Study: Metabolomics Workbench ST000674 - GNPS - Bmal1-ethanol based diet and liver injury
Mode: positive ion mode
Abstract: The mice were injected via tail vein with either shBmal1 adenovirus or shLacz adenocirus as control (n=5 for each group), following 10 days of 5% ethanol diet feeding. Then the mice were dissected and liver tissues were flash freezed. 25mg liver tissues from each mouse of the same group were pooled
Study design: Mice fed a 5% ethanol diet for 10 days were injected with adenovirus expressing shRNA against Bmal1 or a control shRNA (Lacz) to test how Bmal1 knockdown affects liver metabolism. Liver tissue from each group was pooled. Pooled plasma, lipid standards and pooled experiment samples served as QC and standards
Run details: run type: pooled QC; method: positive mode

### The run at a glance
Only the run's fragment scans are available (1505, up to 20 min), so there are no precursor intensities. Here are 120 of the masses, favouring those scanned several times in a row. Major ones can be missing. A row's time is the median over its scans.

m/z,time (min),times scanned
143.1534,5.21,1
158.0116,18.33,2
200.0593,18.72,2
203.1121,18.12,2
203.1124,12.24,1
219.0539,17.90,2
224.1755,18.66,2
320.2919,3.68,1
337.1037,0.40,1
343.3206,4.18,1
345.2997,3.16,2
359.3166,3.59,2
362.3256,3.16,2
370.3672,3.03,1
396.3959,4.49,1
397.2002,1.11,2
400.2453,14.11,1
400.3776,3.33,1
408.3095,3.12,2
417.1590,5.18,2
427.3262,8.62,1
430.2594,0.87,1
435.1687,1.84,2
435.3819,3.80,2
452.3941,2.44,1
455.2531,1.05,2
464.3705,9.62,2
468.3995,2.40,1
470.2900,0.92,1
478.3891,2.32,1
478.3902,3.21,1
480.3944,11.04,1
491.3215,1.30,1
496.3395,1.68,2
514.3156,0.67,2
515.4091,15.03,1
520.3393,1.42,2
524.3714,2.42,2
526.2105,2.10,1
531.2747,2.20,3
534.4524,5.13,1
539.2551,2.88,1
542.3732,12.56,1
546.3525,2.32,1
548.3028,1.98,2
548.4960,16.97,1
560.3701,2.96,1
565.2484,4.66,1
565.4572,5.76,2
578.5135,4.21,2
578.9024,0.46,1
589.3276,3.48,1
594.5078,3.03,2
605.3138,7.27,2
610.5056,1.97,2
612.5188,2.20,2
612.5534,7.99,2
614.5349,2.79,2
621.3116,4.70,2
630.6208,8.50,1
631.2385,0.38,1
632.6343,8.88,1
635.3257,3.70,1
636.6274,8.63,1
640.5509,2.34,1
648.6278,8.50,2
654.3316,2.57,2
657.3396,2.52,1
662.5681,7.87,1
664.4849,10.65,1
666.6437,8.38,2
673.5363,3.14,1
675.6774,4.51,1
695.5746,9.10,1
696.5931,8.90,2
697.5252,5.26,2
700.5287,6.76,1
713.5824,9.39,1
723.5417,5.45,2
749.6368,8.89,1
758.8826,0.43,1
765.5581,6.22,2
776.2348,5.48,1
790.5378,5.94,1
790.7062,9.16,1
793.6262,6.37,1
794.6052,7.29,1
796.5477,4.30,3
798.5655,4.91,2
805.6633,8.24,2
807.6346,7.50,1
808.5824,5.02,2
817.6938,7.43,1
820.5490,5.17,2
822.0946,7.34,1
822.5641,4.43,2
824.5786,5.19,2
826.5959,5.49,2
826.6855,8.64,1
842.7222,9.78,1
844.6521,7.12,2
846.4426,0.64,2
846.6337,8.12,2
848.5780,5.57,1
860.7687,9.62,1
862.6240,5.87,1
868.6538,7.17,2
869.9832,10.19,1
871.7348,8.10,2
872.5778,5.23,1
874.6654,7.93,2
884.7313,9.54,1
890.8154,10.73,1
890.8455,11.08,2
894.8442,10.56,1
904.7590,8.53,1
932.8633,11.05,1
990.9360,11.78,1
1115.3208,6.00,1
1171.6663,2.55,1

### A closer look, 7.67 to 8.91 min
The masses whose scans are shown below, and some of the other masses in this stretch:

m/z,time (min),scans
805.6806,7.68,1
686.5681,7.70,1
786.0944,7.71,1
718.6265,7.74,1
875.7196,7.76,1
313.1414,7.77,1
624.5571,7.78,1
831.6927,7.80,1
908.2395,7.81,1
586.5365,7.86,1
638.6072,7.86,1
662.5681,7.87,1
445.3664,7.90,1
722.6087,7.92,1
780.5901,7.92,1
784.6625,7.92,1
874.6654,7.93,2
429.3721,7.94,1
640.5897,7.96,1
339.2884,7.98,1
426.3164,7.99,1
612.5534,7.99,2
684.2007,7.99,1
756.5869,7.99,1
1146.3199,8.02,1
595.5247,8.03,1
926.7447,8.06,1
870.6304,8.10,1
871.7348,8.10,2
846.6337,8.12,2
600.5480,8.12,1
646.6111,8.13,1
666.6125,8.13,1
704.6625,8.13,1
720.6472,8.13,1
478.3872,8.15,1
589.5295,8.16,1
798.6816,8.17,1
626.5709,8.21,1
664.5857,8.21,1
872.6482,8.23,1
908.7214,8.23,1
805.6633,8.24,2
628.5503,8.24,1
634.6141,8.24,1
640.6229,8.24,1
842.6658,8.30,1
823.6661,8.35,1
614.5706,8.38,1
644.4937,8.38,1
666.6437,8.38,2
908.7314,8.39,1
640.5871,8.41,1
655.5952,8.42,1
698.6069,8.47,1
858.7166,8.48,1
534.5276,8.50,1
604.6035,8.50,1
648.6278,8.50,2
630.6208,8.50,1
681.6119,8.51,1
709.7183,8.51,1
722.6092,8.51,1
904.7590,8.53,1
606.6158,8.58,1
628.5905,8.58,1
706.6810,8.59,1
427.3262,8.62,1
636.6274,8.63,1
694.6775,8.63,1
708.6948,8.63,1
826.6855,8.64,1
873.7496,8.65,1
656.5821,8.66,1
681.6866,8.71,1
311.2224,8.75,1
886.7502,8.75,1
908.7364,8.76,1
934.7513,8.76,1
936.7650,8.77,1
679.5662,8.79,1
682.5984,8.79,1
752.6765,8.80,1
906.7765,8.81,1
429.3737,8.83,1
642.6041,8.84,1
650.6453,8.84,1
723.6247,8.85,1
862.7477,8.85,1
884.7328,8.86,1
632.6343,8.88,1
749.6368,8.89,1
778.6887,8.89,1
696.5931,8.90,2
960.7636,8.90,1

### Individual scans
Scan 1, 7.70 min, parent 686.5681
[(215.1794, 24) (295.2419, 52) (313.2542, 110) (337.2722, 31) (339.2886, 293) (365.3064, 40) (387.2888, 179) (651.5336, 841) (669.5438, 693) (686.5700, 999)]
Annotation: Lipid: DG 18:1_22:5 (C43H72O5, [M+NH4]+). Double-bond positions are not determined.
Peak formulas, by exact mass: 295.2419 C22H31+; 313.2542 C22H33O+; 339.2886 C21H39O3+; 365.3064 C23H41O3+; 387.2888 C25H39O3+; 651.5336 C43H71O4+ loss of H2O + NH3; 669.5438 C43H73O5+ loss of NH3; 686.5700 precursor

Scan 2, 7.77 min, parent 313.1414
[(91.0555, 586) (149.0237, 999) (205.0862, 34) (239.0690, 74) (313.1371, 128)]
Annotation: [M+H]+ of C19H20O4: Benzyl butyl phthalate, CCCCOC(=O)c1ccccc1C(=O)OCc1ccccc1, or an isomer much like it.
Peak formulas, by exact mass: 149.0237 C8H5O3+; 239.0690 C15H11O3+ loss of C4H10O
Chance of each structure for C19H20O4 [M+H]+: Benzyl butyl phthalate, CCCCOC(=O)c1ccccc1C(=O)OCc1ccccc1 45%; not listed 55%

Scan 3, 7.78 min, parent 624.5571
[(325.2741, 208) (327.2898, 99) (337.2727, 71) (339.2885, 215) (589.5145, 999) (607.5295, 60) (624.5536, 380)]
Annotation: Lipid: DG 35:2 (C38H70O5, [M+NH4]+).
Peak formulas, by exact mass: 325.2741 C20H37O3+; 327.2898 C20H39O3+; 337.2727 C21H37O3+; 339.2885 C21H39O3+; 607.5295 C38H71O5+ loss of NH3; 624.5536 precursor

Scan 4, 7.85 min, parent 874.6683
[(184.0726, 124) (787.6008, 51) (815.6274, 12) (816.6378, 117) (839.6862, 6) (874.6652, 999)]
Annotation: Lipid: PC O-44:7 (C52H92NO7P, [M+H]+). Only the total of carbons and double bonds is known.
Peak formulas, by exact mass: 184.0726 C5H15NO4P+; 787.6008 C48H84O6P+ loss of C4H9NO; 815.6274 C50H88O6P+ loss of C2H5NO; 816.6378 C50H89O6P+•; 874.6652 precursor

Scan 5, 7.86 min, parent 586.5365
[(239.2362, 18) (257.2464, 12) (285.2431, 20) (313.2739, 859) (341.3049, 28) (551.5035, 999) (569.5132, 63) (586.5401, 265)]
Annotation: Likely formula C35H68O5 ([M+NH4]+, ion C35H72NO5+). Class: Glycerolipids.
Peak formulas, by exact mass: 313.2739 C19H37O3+; 551.5035 C35H67O4+ loss of H2O + NH3; 569.5132 C35H69O5+ loss of NH3; 586.5401 precursor

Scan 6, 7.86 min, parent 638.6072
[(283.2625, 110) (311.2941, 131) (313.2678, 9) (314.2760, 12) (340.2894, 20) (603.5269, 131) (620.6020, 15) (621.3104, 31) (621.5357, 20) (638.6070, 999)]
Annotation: Tentative composition C40H80NO4+. A better scan would help confirm this.
Peak formulas, by exact mass: 283.2625 C18H35O2+; 311.2941 C20H39O2+; 620.6020 C40H78NO3+ loss of H2O; 638.6070 precursor

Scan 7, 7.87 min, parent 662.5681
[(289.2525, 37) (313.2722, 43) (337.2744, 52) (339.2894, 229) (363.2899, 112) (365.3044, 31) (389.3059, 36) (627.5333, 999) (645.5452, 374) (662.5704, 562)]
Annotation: diacylglycerol; DG 18:1_20:3; C41H72O5; [M+NH4]+. Double-bond positions are not determined.
Peak formulas, by exact mass: 313.2722 C19H37O3+; 337.2744 C21H37O3+; 339.2894 C21H39O3+; 363.2899 C23H39O3+; 627.5333 C41H71O4+ loss of H2O + NH3; 645.5452 C41H73O5+ loss of NH3; 662.5704 precursor

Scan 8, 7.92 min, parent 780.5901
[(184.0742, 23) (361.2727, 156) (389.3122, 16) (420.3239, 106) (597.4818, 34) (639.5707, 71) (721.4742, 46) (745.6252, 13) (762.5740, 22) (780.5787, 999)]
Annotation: Ion formula C45H83NO7P+; adduct and structure open. Class: Glycerophospholipids.
Peak formulas, by exact mass: 184.0742 C5H15NO4P+; 361.2727 C23H37O3+; 639.5707 C43H75O3+

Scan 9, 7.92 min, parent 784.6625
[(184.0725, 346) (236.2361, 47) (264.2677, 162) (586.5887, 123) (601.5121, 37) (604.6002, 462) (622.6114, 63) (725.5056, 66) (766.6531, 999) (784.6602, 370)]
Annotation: Neutral losses: H2O to 766.6531, C6H12O6 to 604.6002. Formula: undetermined. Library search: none.

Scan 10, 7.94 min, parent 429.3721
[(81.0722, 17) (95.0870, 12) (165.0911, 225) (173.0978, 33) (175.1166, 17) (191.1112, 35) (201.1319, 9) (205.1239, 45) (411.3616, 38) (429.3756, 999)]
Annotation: Ion formula C29H49O2+; adduct and structure open.
Peak formulas, by exact mass: 165.0911 C10H13O2+; 205.1239 C13H17O2+; 411.3616 C29H47O+ loss of H2O; 429.3756 precursor

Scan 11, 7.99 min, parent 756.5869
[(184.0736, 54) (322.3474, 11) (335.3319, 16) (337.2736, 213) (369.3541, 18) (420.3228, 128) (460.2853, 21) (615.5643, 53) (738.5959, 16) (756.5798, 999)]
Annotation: Candidate ion formulas, none certain: C43H83NO7P+ 0.45. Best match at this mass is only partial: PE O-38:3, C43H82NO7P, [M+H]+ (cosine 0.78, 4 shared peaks).

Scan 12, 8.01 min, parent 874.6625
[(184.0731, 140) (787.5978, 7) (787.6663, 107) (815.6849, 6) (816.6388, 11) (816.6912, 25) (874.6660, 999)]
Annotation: Level 3: PC O-44:7 | C52H92NO7P | [M+H]+. Only the total of carbons and double bonds is known.
Peak formulas, by exact mass: 184.0731 C5H15NO4P+; 787.5978 C48H84O6P+ loss of C4H9NO; 874.6660 precursor

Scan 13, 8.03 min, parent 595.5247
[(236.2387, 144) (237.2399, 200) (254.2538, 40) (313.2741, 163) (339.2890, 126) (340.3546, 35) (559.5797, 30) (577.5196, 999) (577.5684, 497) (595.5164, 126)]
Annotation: Likely formula C37H70O5 ([M+H]+, ion C37H71O5+). Class: Glycerolipids.
Peak formulas, by exact mass: 313.2741 C19H37O3+; 339.2890 C21H39O3+; 577.5196 C37H69O4+ loss of H2O

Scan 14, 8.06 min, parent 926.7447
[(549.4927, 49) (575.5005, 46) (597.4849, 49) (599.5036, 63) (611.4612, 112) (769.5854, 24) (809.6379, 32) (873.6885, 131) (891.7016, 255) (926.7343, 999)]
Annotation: Tentative composition C57H100NO8+. This spectrum alone may not be enough to confirm it.

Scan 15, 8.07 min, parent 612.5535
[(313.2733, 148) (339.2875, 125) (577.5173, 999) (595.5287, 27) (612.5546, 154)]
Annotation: Elutes with scan 13, and the two masses fit one molecule, C37H70O5, as [M+H]+ there and [M+NH4]+ here. The ion is then C37H74NO5+.
Peak formulas, by exact mass: 313.2733 C19H37O3+; 339.2875 C21H39O3+; 577.5173 C37H69O4+ loss of H2O + NH3; 612.5546 precursor

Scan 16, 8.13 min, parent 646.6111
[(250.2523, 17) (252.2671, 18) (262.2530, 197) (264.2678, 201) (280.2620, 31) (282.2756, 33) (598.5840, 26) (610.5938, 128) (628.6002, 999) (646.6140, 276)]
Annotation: Likely formula C42H79NO3 ([M+H]+, ion C42H80NO3+). Class: Sphingolipids.
Peak formulas, by exact mass: 262.2530 C18H32N+; 264.2678 C18H34N+; 610.5938 C42H76NO+ loss of 2 H2O; 628.6002 C42H78NO2+ loss of H2O; 646.6140 precursor

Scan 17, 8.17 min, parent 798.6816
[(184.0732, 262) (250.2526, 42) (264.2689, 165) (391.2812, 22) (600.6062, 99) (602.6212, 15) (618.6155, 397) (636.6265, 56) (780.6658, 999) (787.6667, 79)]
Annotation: Ion formula C47H92NO8+; adduct and structure open.

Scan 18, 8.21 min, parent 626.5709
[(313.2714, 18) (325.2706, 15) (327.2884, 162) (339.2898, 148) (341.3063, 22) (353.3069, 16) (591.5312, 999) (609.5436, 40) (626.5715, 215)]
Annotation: Ion formula C38H76NO5+; adduct and structure open.

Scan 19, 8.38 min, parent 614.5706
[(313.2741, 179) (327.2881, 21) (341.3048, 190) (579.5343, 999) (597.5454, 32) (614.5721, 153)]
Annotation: Tentative composition C37H76NO5+.
Peak formulas, by exact mass: 313.2741 C19H37O3+; 341.3048 C21H41O3+; 579.5343 C37H71O4+ loss of H2O + NH3; 614.5721 precursor

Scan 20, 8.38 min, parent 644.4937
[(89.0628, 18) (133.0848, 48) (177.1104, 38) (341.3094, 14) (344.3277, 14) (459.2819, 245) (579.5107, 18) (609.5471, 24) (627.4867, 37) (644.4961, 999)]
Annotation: Tentative composition C32H70NO11+. This spectrum alone may not be enough to confirm it.
Peak formulas, by exact mass: 459.2819 C20H43O11+; 644.4961 precursor
Chance of each structure for C32H66O11 [M+NH4]+: CCCCCCCCCCCCOCCOCCOCCOCCOCCOCCOCCOCCOCCOCCO 31%; not listed 69%

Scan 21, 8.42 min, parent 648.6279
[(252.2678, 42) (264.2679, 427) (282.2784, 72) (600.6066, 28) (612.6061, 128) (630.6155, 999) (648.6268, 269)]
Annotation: Lipid: Cer 18:1;O2/24:1 (C42H81NO3, [M+H]+). Double-bond positions are not determined.
Peak formulas, by exact mass: 252.2678 C17H34N+; 264.2679 C18H34N+; 282.2784 C18H36NO+; 612.6061 C42H78NO+ loss of 2 H2O; 630.6155 C42H80NO2+ loss of H2O; 648.6268 precursor

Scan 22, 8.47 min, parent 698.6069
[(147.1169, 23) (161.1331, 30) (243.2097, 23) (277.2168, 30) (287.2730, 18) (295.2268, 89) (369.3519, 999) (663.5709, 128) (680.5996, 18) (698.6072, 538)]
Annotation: Likely formula C45H76O4 ([M+NH4]+, ion C45H80NO4+). Class: Steroids and steroid derivatives.
Peak formulas, by exact mass: 295.2268 C18H31O3+; 369.3519 C27H45+; 663.5709 C45H75O3+ loss of H2O + NH3; 698.6072 precursor

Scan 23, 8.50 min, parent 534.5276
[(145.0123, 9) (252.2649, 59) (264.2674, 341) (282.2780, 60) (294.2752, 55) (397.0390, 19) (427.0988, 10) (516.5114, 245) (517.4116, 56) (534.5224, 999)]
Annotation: Likely formula C35H69NO3 ([M+H-H2O]+, ion C35H68NO2+). Class: Sphingolipids.
Peak formulas, by exact mass: 264.2674 C18H34N+; 282.2780 C18H36NO+; 516.5114 C35H66NO+ loss of H2O; 534.5224 precursor

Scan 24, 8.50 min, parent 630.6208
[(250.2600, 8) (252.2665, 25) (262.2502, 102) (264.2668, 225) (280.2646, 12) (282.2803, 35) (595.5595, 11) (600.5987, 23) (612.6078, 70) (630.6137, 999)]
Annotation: Comes out with scan 21, and the two masses fit one molecule, C42H81NO3, as [M+H]+ there and [M+H-H2O]+ here. Lipid: Cer 18:1;O2/24:1 (C42H81NO3, [M+H-H2O]+).
Peak formulas, by exact mass: 280.2646 C18H34NO+; 282.2803 C18H36NO+; 612.6078 C42H78NO+ loss of H2O; 630.6137 precursor

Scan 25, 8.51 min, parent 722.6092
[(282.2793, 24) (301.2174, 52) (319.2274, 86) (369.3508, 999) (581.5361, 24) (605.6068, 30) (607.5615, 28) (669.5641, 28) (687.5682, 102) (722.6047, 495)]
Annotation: [M+NH4]+ of CE 20:4;O2, C47H76O4.
Peak formulas, by exact mass: 301.2174 C20H29O2+; 319.2274 C20H31O3+; 369.3508 C27H45+; 687.5682 C47H75O3+ loss of H2O + NH3; 722.6047 precursor

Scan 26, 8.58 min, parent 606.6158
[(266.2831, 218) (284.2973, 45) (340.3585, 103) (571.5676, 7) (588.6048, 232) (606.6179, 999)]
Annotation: Ion formula C40H80NO2+; adduct and structure open. Class: Sphingolipids.
Peak formulas, by exact mass: 266.2831 C18H36N+; 340.3585 C22H46NO+; 588.6048 C40H78NO+ loss of H2O; 606.6179 precursor

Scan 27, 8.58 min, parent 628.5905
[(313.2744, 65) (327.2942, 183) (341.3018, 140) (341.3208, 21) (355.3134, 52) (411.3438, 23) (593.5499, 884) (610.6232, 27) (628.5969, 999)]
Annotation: Candidate ion formulas, none certain: C38H78NO5+ 0.17. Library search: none.

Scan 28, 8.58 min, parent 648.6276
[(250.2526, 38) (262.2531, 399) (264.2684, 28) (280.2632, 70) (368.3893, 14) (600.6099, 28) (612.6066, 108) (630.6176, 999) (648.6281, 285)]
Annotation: Likely formula C42H81NO3 ([M+H]+, ion C42H82NO3+). Class: Sphingolipids.
Peak formulas, by exact mass: 262.2531 C18H32N+; 280.2632 C18H34NO+; 612.6066 C42H78NO+ loss of 2 H2O; 630.6176 C42H80NO2+ loss of H2O; 648.6281 precursor

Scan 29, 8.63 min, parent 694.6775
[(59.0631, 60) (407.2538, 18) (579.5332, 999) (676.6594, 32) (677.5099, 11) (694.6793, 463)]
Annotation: Likely inorganic or metal-containing ion.

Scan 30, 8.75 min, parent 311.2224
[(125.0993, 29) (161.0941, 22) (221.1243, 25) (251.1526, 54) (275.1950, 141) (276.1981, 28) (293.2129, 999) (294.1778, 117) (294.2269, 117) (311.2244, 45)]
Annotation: A weak lead: FA 18:3;O2, C18H30O4, [M+H]+.
Peak formulas, by exact mass: 293.2129 C18H29O3+ loss of H2O; 311.2244 precursor

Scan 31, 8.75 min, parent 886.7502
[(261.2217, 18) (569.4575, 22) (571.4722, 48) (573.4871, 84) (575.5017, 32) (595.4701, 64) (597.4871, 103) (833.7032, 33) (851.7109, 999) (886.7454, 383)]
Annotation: Tentative composition C55H100NO7+.
Peak formulas, by exact mass: 571.4722 C37H63O4+; 573.4871 C37H65O4+; 597.4871 C39H65O4+; 851.7109 C55H95O6+ loss of H2O + NH3; 886.7454 precursor

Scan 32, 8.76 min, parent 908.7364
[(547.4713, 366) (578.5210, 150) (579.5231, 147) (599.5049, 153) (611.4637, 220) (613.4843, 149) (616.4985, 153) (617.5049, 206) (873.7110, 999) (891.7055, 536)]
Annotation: Ion formula C55H99NNaO7+; adduct and structure open. Another ion of the same compound would help confirm this.
Peak formulas, by exact mass: 617.5049 C38H67NO5+•; 891.7055 C55H96NaO7+ loss of NH3

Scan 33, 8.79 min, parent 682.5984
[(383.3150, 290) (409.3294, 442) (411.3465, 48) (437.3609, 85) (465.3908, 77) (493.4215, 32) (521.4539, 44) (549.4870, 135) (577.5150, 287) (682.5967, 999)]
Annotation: [M+NH4]+ of TG 38:1, C41H76O6 (rule-based lipid annotation).
Peak formulas, by exact mass: 383.3150 C23H43O4+; 409.3294 C25H45O4+; 411.3465 C25H47O4+; 437.3609 C27H49O4+; 521.4539 C33H61O4+; 549.4870 C35H65O4+; 682.5967 precursor

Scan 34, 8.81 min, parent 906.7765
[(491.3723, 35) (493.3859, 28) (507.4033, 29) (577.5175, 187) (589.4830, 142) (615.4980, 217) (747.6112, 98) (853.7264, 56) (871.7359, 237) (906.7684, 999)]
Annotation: Best formula C55H100O8 as [M+NH4]+; not identified further.
Peak formulas, by exact mass: 491.3723 C30H51O5+; 493.3859 C37H49+; 507.4033 C31H55O5+; 577.5175 C37H69O4+; 589.4830 C37H65O5+; 747.6112 C46H83O7+; 853.7264 C55H97O6+ loss of 2 H2O + NH3; 871.7359 C55H99O7+ loss of H2O + NH3; 906.7684 precursor

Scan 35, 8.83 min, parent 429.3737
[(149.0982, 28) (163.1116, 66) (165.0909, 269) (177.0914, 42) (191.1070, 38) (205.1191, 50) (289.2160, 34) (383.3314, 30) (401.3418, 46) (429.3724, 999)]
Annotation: Ion formula C29H49O2+; adduct and structure open. Class: Prenol lipids.
Peak formulas, by exact mass: 163.1116 C11H15O+; 165.0909 C10H13O2+; 177.0914 C11H13O2+; 191.1070 C12H15O2+; 289.2160 C19H29O2+; 383.3314 C27H43O+ loss of C2H6O; 401.3418 C27H45O2+ loss of C2H4; 429.3724 precursor
Chance of each structure for C29H48O2 [M+H]+: Cc1c(C)c2c(c(C)c1O)CCC(C)(C=CCC(C)CCCC(C)CCCC(C)C)O2 26%; not listed 74%

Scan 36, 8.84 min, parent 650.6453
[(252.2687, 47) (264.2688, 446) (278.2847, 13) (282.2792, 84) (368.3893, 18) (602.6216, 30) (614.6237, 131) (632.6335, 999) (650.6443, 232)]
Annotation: Lipid: Cer 18:1;O2/24:0 (C42H83NO3, [M+H]+).
Peak formulas, by exact mass: 252.2687 C17H34N+; 264.2688 C18H34N+; 282.2792 C18H36NO+; 614.6237 C42H80NO+ loss of 2 H2O; 632.6335 C42H82NO2+ loss of H2O; 650.6443 precursor

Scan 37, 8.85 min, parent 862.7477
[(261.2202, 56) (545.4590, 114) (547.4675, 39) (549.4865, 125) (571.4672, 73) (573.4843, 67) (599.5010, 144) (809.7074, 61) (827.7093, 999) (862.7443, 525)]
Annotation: Likely formula C53H96O7 ([M+NH4]+, ion C53H100NO7+).
Peak formulas, by exact mass: 261.2202 C18H29O+; 545.4590 C35H61O4+; 549.4865 C35H65O4+; 809.7074 C53H93O5+ loss of 2 H2O + NH3; 827.7093 C53H95O6+ loss of H2O + NH3; 862.7443 precursor

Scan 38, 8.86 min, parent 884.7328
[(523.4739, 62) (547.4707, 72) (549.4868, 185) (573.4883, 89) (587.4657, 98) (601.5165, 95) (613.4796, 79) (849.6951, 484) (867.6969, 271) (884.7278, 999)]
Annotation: Ion formula C53H99NNaO7+; adduct and structure open. Another ion of the same compound would help confirm this.
Peak formulas, by exact mass: 523.4739 C33H63O4+; 613.4796 C37H66NaO5+; 884.7278 precursor

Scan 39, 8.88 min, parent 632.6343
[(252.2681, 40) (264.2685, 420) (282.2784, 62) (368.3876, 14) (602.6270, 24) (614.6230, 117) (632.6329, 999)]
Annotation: Appears at about the same time as scan 36, and the two masses fit one molecule, C42H83NO3, as [M+H]+ there and [M+H-H2O]+ here. That would make the ion C42H82NO2+.
Peak formulas, by exact mass: 252.2681 C17H34N+; 264.2685 C18H34N+; 282.2784 C18H36NO+; 602.6270 C41H80NO+ loss of CH2O; 614.6230 C42H80NO+ loss of H2O; 632.6329 precursor

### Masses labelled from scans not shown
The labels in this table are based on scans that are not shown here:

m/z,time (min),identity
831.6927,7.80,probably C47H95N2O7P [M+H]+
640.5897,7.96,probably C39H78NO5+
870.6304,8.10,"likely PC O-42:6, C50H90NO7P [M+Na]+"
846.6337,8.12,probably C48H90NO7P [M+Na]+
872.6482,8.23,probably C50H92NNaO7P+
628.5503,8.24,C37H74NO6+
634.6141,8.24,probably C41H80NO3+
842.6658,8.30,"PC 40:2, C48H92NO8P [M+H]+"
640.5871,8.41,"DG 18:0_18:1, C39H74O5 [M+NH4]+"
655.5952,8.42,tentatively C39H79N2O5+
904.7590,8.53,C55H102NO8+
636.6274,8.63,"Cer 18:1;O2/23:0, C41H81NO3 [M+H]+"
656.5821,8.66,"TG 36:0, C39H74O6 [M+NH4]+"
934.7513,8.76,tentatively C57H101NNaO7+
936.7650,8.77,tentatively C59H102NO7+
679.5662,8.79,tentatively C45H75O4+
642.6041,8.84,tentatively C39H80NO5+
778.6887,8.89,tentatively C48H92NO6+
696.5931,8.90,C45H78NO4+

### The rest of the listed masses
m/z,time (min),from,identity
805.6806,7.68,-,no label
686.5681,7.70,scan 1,"DG 18:1_22:5, C43H72O5 [M+NH4]+"
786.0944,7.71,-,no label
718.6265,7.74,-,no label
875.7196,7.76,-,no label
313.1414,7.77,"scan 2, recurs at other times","Benzyl butyl phthalate or an isomer, C19H20O4 [M+H]+, usually a lab contaminant (perhaps background, or a peak's tail)"
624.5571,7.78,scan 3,"DG 35:2, C38H70O5 [M+NH4]+"
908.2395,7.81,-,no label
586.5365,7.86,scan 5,probably C35H68O5 [M+NH4]+
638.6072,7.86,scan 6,tentatively C40H80NO4+
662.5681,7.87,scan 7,"DG 18:1_20:3, C41H72O5 [M+NH4]+"
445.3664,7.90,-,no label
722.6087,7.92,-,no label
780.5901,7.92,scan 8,C45H83NO7P+
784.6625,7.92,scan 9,no label
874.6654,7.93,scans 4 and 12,"PC O-44:7, C52H92NO7P [M+H]+"
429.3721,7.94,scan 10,C29H49O2+
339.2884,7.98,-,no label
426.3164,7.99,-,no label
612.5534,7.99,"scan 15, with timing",probably [M+NH4]+ of the molecule that gives 595.5247 (C37H70O5)
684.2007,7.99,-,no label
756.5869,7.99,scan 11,no label
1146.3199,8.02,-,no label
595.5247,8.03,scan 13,probably C37H70O5 [M+H]+
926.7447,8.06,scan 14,tentatively C57H100NO8+
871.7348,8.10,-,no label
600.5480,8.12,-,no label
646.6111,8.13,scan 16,probably C42H79NO3 [M+H]+
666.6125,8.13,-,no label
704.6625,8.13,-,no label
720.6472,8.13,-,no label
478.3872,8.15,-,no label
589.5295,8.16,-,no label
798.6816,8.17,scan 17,probably C47H92NO8+
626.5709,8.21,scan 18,probably C38H76NO5+
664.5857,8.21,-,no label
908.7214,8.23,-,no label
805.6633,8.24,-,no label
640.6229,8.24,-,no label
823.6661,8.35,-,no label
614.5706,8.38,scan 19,tentatively C37H76NO5+
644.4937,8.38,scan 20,tentatively C32H70NO11+
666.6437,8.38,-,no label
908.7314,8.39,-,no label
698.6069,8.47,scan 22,probably C45H76O4 [M+NH4]+
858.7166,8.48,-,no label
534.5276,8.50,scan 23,probably C35H69NO3 [M+H-H2O]+
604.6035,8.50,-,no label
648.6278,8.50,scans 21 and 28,"Cer 18:1;O2/24:1, C42H81NO3 [M+H]+"
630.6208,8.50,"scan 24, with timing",probably [M+H-H2O]+ of the molecule that gives 648.6278 (Cer 18:1;O2/24:1)
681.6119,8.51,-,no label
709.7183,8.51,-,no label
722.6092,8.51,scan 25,"CE 20:4;O2, C47H76O4 [M+NH4]+"
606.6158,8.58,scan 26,C40H80NO2+
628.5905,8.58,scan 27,no label
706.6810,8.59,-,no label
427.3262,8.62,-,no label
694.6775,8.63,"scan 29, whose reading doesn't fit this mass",no label
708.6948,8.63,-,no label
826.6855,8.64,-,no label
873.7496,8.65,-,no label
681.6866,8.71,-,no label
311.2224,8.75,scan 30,"tentatively FA 18:3;O2, C18H30O4 [M+H]+"
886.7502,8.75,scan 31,tentatively C55H100NO7+
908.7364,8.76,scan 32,probably C55H99NNaO7+
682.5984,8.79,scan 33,"TG 38:1, C41H76O6 [M+NH4]+"
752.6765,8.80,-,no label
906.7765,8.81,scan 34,probably C55H100O8 [M+NH4]+
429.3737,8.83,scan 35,C29H49O2+
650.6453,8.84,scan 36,"Cer 18:1;O2/24:0, C42H83NO3 [M+H]+"
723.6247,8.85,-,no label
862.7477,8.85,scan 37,probably C53H96O7 [M+NH4]+
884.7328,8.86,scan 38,probably C53H99NNaO7+
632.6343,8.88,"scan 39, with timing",probably [M+H-H2O]+ of the molecule that gives 650.6453 (Cer 18:1;O2/24:0)
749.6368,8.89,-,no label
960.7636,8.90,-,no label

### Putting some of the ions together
- At 8.03 min, 2 masses probably come from one molecule, C37H70O5: 595.5247 [M+H]+ and 612.5534 [M+NH4]+.
- At 8.50 min, 2 masses probably come from one molecule, Cer 18:1;O2/24:1 (C42H81NO3): 648.6278 [M+H]+ and 630.6208 [M+H-H2O]+.
- At 8.84 min, 2 masses probably come from one molecule, Cer 18:1;O2/24:0 (C42H83NO3): 650.6453 [M+H]+ and 632.6343 [M+H-H2O]+.